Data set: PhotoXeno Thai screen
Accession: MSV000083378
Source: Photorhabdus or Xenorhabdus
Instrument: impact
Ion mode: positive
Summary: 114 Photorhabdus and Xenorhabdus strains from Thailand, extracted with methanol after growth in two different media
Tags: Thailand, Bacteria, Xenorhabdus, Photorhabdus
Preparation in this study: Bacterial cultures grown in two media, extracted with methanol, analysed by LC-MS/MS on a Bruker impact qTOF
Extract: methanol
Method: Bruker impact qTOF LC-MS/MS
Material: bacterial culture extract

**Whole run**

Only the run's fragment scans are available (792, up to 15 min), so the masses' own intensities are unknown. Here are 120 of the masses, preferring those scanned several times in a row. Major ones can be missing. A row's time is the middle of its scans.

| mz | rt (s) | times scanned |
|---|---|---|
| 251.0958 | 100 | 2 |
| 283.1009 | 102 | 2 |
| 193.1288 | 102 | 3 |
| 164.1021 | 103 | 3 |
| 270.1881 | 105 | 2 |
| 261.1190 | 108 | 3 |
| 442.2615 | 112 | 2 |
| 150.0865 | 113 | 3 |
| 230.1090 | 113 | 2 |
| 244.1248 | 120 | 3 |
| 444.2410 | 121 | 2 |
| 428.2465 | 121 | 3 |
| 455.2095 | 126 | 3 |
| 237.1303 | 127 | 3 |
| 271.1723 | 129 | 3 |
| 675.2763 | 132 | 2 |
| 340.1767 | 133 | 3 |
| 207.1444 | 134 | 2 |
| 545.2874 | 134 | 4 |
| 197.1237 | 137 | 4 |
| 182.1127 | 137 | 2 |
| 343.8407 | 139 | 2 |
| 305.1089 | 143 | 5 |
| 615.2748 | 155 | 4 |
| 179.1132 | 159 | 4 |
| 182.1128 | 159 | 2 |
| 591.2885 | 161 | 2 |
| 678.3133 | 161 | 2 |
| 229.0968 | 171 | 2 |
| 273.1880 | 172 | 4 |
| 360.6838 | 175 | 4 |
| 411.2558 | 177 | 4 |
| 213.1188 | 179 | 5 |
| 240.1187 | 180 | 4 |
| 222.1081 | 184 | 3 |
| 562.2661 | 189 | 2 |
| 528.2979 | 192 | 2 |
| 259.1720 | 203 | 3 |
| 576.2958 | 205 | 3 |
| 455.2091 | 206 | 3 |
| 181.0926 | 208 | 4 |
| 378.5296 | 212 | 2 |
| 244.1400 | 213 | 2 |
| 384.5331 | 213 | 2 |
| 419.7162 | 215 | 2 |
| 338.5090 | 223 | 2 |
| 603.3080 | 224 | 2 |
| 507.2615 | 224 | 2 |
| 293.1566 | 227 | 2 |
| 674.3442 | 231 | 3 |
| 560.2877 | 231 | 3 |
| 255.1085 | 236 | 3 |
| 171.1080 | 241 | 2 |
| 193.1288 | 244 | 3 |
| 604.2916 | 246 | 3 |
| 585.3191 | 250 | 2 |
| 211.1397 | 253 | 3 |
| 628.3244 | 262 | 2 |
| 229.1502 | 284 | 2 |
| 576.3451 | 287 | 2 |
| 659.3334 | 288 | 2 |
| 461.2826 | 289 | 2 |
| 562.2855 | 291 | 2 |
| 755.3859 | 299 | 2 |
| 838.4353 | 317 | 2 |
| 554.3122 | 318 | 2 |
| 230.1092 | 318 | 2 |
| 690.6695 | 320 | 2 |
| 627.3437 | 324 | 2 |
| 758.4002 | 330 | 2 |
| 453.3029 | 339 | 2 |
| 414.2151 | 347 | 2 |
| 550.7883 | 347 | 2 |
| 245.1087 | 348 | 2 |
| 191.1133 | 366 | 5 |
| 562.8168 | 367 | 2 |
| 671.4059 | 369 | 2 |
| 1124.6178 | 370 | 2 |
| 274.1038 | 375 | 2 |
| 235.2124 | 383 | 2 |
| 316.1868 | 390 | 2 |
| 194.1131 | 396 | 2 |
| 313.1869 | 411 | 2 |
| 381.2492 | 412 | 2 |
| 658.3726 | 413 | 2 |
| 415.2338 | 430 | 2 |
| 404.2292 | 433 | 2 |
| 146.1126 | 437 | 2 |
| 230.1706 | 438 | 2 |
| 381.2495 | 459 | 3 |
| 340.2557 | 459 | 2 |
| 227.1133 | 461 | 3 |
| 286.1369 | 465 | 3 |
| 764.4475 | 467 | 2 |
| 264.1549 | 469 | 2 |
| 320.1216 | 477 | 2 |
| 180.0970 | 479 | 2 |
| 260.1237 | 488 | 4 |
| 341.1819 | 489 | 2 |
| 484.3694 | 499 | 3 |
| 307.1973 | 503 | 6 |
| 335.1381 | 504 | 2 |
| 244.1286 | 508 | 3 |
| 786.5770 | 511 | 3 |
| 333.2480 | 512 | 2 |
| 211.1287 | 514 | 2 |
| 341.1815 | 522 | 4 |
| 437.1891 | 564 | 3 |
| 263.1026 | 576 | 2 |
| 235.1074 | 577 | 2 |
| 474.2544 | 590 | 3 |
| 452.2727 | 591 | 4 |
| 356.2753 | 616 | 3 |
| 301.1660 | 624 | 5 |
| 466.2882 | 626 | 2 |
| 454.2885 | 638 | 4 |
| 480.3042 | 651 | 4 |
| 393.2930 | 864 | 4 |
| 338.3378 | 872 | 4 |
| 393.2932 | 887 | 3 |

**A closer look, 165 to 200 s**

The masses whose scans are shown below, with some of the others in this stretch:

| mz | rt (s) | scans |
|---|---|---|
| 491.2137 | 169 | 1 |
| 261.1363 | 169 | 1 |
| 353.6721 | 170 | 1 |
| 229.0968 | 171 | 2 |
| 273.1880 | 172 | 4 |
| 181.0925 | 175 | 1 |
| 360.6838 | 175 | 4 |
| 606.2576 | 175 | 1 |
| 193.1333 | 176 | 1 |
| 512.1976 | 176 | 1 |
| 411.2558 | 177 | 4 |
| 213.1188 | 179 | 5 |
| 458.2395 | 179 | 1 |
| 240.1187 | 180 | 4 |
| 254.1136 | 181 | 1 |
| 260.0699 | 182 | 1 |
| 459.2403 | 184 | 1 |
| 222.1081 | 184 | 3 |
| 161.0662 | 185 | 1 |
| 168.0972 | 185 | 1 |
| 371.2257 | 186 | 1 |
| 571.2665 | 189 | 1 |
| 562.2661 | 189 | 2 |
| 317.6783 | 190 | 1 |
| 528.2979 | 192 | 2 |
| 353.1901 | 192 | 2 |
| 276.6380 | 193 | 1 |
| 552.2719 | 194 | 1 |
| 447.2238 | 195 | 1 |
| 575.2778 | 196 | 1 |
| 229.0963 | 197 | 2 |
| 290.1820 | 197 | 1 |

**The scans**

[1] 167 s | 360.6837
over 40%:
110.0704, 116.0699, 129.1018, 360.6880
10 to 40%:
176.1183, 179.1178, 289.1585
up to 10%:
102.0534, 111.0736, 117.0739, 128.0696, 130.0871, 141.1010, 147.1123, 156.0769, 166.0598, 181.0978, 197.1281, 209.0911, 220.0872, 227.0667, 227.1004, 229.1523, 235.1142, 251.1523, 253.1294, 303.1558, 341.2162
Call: Small ions: 130.0871 C6H12NO2+, 116.0699 C5H10NO2+, 102.0534 C4H8NO2+. Formula: undetermined. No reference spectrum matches.

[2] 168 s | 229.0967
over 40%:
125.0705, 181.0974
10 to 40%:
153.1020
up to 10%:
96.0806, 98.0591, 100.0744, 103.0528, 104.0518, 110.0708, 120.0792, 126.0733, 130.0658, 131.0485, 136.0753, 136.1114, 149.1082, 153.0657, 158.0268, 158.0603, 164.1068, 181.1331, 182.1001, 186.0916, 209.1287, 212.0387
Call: Likely formula C10H16N2O2S ([M+H]+, ion C10H17N2O2S+). This scan alone may not settle the call.
Ranked candidates for C10H16N2O2S [M+H]+:
  cyclo(methionylpropyl), CSCCC1NC(=O)C2CCCN2C1=O (0.38)
  not listed (0.62)
Fragment ions:
  125.0705 C6H9N2O+
  153.1020 C8H13N2O+ loss of C2H4OS
  164.1068 C10H14NO+ loss of H3NOS
  181.0974 C9H13N2O2+ loss of CH4S
  181.1331 C10H17N2O+ loss of OS
  186.0916 C9H16NOS+ loss of HNCO

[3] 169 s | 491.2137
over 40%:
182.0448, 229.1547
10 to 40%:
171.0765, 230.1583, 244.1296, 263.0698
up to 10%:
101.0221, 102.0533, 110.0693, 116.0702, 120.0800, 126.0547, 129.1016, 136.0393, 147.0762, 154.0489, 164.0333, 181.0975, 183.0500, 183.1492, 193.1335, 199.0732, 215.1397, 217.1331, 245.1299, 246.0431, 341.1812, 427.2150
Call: Likely formula C20H34N4O8S ([M+H]+, ion C20H35N4O8S+). Class: Polypeptides.
Fragment ions:
  101.0221 C4H5O3+
  110.0693 C5H8N3+
  129.1016 C6H13N2O+
  147.0762 C5H11N2O3+
  154.0489 C7H8NO3+
  171.0765 C7H11N2O3+
  182.0448 C8H8NO4+
  183.1492 C10H19N2O+
  246.0431 C9H12NO5S+

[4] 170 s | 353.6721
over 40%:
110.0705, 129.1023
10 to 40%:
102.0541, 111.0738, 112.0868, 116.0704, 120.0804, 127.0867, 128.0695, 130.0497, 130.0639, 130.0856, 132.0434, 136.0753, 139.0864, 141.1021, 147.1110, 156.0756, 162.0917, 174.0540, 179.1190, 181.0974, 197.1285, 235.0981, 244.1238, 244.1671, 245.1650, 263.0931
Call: Small ions: 116.0704 C5H10NO2+, 102.0541 C4H8NO2+. Formula: undetermined. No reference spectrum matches.

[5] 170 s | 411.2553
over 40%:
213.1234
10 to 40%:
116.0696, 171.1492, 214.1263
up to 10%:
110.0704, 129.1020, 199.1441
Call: [M+H]+ of C20H34N4O5; probably CC(C)C(N)C(=O)NC(C(=O)N1CCCC1C(=O)N1CCCC1C(=O)O)C(C)C or a near isomer. Class: Polypeptides.
Fragment ions:
  116.0696 C5H10NO2+
  171.1492 C9H19N2O+
  213.1234 C10H17N2O3+

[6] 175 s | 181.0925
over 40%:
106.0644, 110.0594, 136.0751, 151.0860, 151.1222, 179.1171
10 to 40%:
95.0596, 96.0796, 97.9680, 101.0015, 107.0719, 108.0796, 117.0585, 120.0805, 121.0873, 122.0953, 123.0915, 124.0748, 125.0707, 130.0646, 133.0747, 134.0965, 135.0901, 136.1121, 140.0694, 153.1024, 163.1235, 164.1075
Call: Small ions: 136.1121 C9H14N+. Formula: undetermined. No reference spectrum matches.

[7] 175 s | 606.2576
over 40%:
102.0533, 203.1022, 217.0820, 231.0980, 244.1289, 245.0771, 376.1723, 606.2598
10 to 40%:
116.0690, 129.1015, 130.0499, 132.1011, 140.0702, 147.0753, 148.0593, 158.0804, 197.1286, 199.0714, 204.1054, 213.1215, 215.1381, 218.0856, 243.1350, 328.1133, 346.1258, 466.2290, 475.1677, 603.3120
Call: Likely formula C24H39N5O13 ([M+H]+, ion C24H40N5O13+).
Fragment ions:
  102.0533 C4H8NO2+
  116.0690 C5H10NO2+
  129.1015 C6H13N2O+
  130.0499 C5H8NO3+
  132.1011 C6H14NO2+
  140.0702 C7H10NO2+
  147.0753 C5H11N2O3+
  158.0804 C7H12NO3+
  197.1286 C10H17N2O2+
  199.0714 C8H11N2O4+
  203.1022 C8H15N2O4+
  213.1215 C10H17N2O3+
  215.1381 C10H19N2O3+
  217.0820 C8H13N2O5+
  346.1258 C13H20N3O8+
  606.2598 precursor

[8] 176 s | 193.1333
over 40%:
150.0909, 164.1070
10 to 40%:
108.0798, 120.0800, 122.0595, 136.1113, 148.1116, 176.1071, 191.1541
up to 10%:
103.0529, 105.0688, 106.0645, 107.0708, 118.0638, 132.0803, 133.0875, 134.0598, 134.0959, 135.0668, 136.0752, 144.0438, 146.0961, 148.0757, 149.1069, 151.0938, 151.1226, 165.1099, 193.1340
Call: Likely formula C11H16N2O ([M+H]+, ion C11H17N2O+).
Fragment ions:
  105.0688 C8H9+ loss of C3H8N2O
  106.0645 C7H8N+ loss of C4H9NO
  108.0798 C7H10N+ loss of C4H7NO
  118.0638 C8H8N+ loss of C3H9NO
  122.0595 C7H8NO+ loss of C4H9N
  132.0803 C9H10N+ loss of C2H7NO
  134.0598 C8H8NO+ loss of C3H9N
  134.0959 C9H12N+ loss of C2H5NO
  136.0752 C8H10NO+ loss of C3H7N
  136.1113 C9H14N+ loss of C2H3NO
  148.0757 C9H10NO+ loss of C2H7N
  148.1116 C10H14N+ loss of CH3NO
  149.1069 C9H13N2+ loss of C2H4O
  150.0909 C9H12NO+ loss of C2H5N
  164.1070 C10H14NO+ loss of CH3N
  176.1071 C11H14NO+ loss of NH3
  193.1340 precursor

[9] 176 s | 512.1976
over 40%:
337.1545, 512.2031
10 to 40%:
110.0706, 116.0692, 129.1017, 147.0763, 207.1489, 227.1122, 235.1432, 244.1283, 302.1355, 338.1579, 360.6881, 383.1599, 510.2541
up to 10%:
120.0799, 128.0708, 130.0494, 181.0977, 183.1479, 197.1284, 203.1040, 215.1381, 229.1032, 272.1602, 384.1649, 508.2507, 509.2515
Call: Mass differences fit C5H7NO3 to 383.1599. Small ions: 116.0692 C5H10NO2+. Formula: undetermined. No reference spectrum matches.

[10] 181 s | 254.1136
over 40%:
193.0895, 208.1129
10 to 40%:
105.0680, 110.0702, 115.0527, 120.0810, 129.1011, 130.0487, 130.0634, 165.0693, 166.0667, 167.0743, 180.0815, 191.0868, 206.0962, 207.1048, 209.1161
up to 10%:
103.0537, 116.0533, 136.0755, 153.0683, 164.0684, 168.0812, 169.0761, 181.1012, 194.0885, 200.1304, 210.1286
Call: Likely formula C16H15NO2 ([M+H]+, ion C16H16NO2+).
Fragment ions:
  103.0537 C8H7+
  105.0680 C8H9+
  115.0527 C9H7+
  130.0634 C9H8N+
  136.0755 C8H10NO+
  153.0683 C12H9+
  164.0684 C9H10NO2+ loss of C7H6
  165.0693 C13H9+ loss of C3H7NO2
  168.0812 C12H10N+ loss of C4H6O2
  180.0815 C13H10N+ loss of C3H6O2
  181.1012 C14H13+ loss of C2H3NO2
  206.0962 C15H12N+ loss of CH4O2
  208.1129 C15H14N+ loss of CH2O2
  210.1286 C15H16N+ loss of CO2

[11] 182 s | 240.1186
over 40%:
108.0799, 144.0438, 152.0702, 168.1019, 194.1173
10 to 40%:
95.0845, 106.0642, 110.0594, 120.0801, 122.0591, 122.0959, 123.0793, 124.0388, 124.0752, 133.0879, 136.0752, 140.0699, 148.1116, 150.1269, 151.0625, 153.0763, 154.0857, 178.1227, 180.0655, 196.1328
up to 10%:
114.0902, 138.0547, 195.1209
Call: Ranked ion formulas (unconfirmed): C12H18NO4+, score 0.27. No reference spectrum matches.

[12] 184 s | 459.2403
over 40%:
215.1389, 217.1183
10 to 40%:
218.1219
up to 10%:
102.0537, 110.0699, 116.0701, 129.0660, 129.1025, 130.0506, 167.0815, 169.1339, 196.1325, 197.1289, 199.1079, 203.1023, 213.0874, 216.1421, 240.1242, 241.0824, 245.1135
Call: Ion formula C20H35N4O8+; adduct and structure open. Class: Polypeptides.
Fragment ions:
  102.0537 C4H8NO2+
  110.0699 C5H8N3+
  129.1025 C6H13N2O+
  167.0815 C8H11N2O2+
  203.1023 C8H15N2O4+
  215.1389 C10H19N2O3+
  217.1183 C9H17N2O4+

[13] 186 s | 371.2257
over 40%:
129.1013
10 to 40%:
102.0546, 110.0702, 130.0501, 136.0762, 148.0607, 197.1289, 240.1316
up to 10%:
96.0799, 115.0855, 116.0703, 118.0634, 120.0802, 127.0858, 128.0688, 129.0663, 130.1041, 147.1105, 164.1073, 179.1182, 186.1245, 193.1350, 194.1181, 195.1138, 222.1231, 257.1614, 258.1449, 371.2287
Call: Small ions: 116.0703 C5H10NO2+, 102.0546 C4H8NO2+. Formula: undetermined. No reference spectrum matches.

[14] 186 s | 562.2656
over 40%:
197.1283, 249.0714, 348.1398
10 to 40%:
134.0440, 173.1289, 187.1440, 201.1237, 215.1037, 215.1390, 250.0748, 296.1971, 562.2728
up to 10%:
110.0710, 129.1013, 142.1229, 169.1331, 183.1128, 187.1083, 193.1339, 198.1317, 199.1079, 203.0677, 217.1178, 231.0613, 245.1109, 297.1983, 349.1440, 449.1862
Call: Likely formula C23H39N5O11 ([M+H]+, ion C23H40N5O11+).
Fragment ions:
  110.0710 C5H8N3+
  129.1013 C6H13N2O+
  142.1229 C8H16NO+
  169.1331 C9H17N2O+
  173.1289 C8H17N2O2+
  183.1128 C9H15N2O2+
  187.1083 C8H15N2O3+
  187.1440 C9H19N2O2+
  193.1339 C11H17N2O+
  197.1283 C10H17N2O2+
  199.1079 C9H15N2O3+
  201.1237 C9H17N2O3+
  215.1390 C10H19N2O3+
  217.1178 C9H17N2O4+
  245.1109 C10H17N2O5+
  348.1398 C13H22N3O8+
  562.2728 precursor

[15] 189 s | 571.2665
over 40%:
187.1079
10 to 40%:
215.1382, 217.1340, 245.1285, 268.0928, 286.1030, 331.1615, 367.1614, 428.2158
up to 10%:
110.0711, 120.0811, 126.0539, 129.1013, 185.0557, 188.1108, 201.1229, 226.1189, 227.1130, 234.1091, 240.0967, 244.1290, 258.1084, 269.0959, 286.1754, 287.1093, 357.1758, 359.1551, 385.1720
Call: Likely formula C24H38N6O10 ([M+H]+, ion C24H39N6O10+). This scan alone may not settle the call.
Fragment ions:
  110.0711 C5H8N3+
  129.1013 C6H13N2O+
  187.1079 C8H15N2O3+
  215.1382 C10H19N2O3+
  217.1340 C13H17N2O+
  240.0967 C10H14N3O4+

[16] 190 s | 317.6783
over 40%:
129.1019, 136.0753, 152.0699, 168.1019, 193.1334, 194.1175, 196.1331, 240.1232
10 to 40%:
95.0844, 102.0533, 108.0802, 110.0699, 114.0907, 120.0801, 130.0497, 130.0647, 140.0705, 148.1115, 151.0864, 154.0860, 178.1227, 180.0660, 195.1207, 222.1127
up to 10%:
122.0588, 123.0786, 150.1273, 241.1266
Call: Small ions: 102.0533 C4H8NO2+. Formula: undetermined. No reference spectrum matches.

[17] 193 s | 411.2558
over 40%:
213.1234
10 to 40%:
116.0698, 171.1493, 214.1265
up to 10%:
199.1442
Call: [M+H]+ of C20H34N4O5; probably CC(C)C(N)C(=O)NC(C(=O)N1CCCC1C(=O)N1CCCC1C(=O)O)C(C)C or a near isomer. Class: Polypeptides.
Fragment ions:
  116.0698 C5H10NO2+
  171.1493 C9H19N2O+
  213.1234 C10H17N2O3+

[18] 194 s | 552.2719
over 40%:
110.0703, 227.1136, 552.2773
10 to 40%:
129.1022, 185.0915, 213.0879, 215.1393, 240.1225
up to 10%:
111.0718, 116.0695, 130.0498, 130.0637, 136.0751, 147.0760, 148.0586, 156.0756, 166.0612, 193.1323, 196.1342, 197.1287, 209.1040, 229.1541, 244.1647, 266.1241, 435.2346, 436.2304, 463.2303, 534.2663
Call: Tentative composition C24H38N7O8+. Class: Polypeptides.
Fragment ions:
  110.0703 C5H8N3+
  116.0695 C5H10NO2+
  129.1022 C6H13N2O+
  130.0498 C5H8NO3+
  130.0637 C9H8N+
  136.0751 C8H10NO+
  147.0760 C5H11N2O3+
  156.0756 C6H10N3O2+
  166.0612 C7H8N3O2+
  185.0915 C8H13N2O3+
  193.1323 C11H17N2O+
  196.1342 C11H18NO2+
  197.1287 C10H17N2O2+
  229.1541 C11H21N2O3+
  244.1647 C11H22N3O3+
  435.2346 C20H31N6O5+
  463.2303 C21H31N6O6+ loss of C3H7NO2
  534.2663 C24H36N7O7+ loss of H2O
  552.2773 precursor

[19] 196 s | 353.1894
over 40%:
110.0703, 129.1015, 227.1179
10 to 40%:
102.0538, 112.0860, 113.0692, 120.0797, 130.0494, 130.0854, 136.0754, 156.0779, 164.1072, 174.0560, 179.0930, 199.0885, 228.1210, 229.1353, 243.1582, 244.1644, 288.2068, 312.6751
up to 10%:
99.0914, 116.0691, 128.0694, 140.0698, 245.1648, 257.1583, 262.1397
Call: Small ions: 116.0691 C5H10NO2+, 102.0538 C4H8NO2+, 99.0914 C5H11N2+. Formula: undetermined. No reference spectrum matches.

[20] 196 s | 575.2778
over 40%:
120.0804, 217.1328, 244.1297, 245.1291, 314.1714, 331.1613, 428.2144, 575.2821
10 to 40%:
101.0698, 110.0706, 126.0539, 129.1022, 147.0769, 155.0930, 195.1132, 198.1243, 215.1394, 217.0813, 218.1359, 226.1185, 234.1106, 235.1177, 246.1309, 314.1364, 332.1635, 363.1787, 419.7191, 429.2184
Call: [M+H]+ of C27H38N6O8; probably NC(=O)CCC(NC(=O)C1CCCN1C(=O)C1CCCN1C(=O)C(N)Cc1ccccc1)C(=O)NC(CO)C(=O)O or a near isomer. Class: Polypeptides.
Fragment ions:
  101.0698 C4H9N2O+
  110.0706 C5H8N3+
  126.0539 C6H8NO2+
  129.1022 C6H13N2O+
  147.0769 C5H11N2O3+
  195.1132 C10H15N2O2+
  217.1328 C13H17N2O+
  226.1185 C10H16N3O3+
  234.1106 C13H16NO3+
  575.2821 precursor

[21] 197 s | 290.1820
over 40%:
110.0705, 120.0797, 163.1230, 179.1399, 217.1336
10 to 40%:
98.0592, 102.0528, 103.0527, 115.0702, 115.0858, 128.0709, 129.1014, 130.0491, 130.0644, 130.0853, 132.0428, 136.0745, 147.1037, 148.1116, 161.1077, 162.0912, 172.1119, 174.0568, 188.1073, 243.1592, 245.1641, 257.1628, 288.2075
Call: Small ions: 115.0858 C5H11N2O+, 102.0528 C4H8NO2+. Formula: undetermined. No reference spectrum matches.

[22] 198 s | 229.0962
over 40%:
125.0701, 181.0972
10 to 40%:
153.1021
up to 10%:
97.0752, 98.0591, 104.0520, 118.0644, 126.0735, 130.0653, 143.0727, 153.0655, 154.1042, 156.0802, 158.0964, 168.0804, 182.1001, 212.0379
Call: Tentatively cyclo(methionylpropyl), CSCCC1NC(=O)C2CCCN2C1=O or a related isomer (C10H16N2O2S, [M+H]+).
Fragment ions:
  98.0591 C5H8NO+
  125.0701 C6H9N2O+
  153.1021 C8H13N2O+ loss of C2H4OS
  181.0972 C9H13N2O2+ loss of CH4S

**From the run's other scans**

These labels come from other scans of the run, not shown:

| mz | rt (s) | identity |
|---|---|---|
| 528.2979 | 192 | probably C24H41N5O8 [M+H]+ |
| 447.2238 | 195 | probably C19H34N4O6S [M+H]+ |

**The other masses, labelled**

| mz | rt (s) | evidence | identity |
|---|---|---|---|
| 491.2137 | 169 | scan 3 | probably C20H34N4O8S [M+H]+ |
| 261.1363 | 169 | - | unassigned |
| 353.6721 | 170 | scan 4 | unassigned |
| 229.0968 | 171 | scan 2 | probably C10H16N2O2S [M+H]+ |
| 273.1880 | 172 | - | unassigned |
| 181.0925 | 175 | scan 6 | unassigned |
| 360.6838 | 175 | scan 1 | unassigned |
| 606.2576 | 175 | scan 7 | probably C24H39N5O13 [M+H]+ |
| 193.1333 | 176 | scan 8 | probably C11H16N2O [M+H]+ |
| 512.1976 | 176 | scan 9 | unassigned |
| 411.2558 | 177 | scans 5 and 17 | likely CC(C)C(N)C(=O)NC(C(=O)N1CCCC1C(=O)N1CCCC1C(=O)O)C(C)C or an isomer, C20H34N4O5 [M+H]+ |
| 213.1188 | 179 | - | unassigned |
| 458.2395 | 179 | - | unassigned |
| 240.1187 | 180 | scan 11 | unassigned |
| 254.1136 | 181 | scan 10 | probably C16H15NO2 [M+H]+ |
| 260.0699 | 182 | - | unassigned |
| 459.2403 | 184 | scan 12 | C20H35N4O8+ |
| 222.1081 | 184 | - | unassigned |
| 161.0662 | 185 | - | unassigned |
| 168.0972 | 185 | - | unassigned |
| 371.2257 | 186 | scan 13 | unassigned |
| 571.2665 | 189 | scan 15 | probably C24H38N6O10 [M+H]+ |
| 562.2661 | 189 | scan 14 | probably C23H39N5O11 [M+H]+ |
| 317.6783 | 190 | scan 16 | unassigned |
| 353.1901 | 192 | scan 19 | unassigned |
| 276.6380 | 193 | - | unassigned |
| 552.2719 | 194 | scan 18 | tentatively C24H38N7O8+ |
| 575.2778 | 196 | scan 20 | likely NC(=O)CCC(NC(=O)C1CCCN1C(=O)C1CCCN1C(=O)C(N)Cc1ccccc1)C(=O)NC(CO)C(=O)O or an isomer, C27H38N6O8 [M+H]+ |
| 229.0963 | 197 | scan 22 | tentatively cyclo(methionylpropyl) or an isomer, C10H16N2O2S [M+H]+ |
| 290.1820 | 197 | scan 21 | unassigned |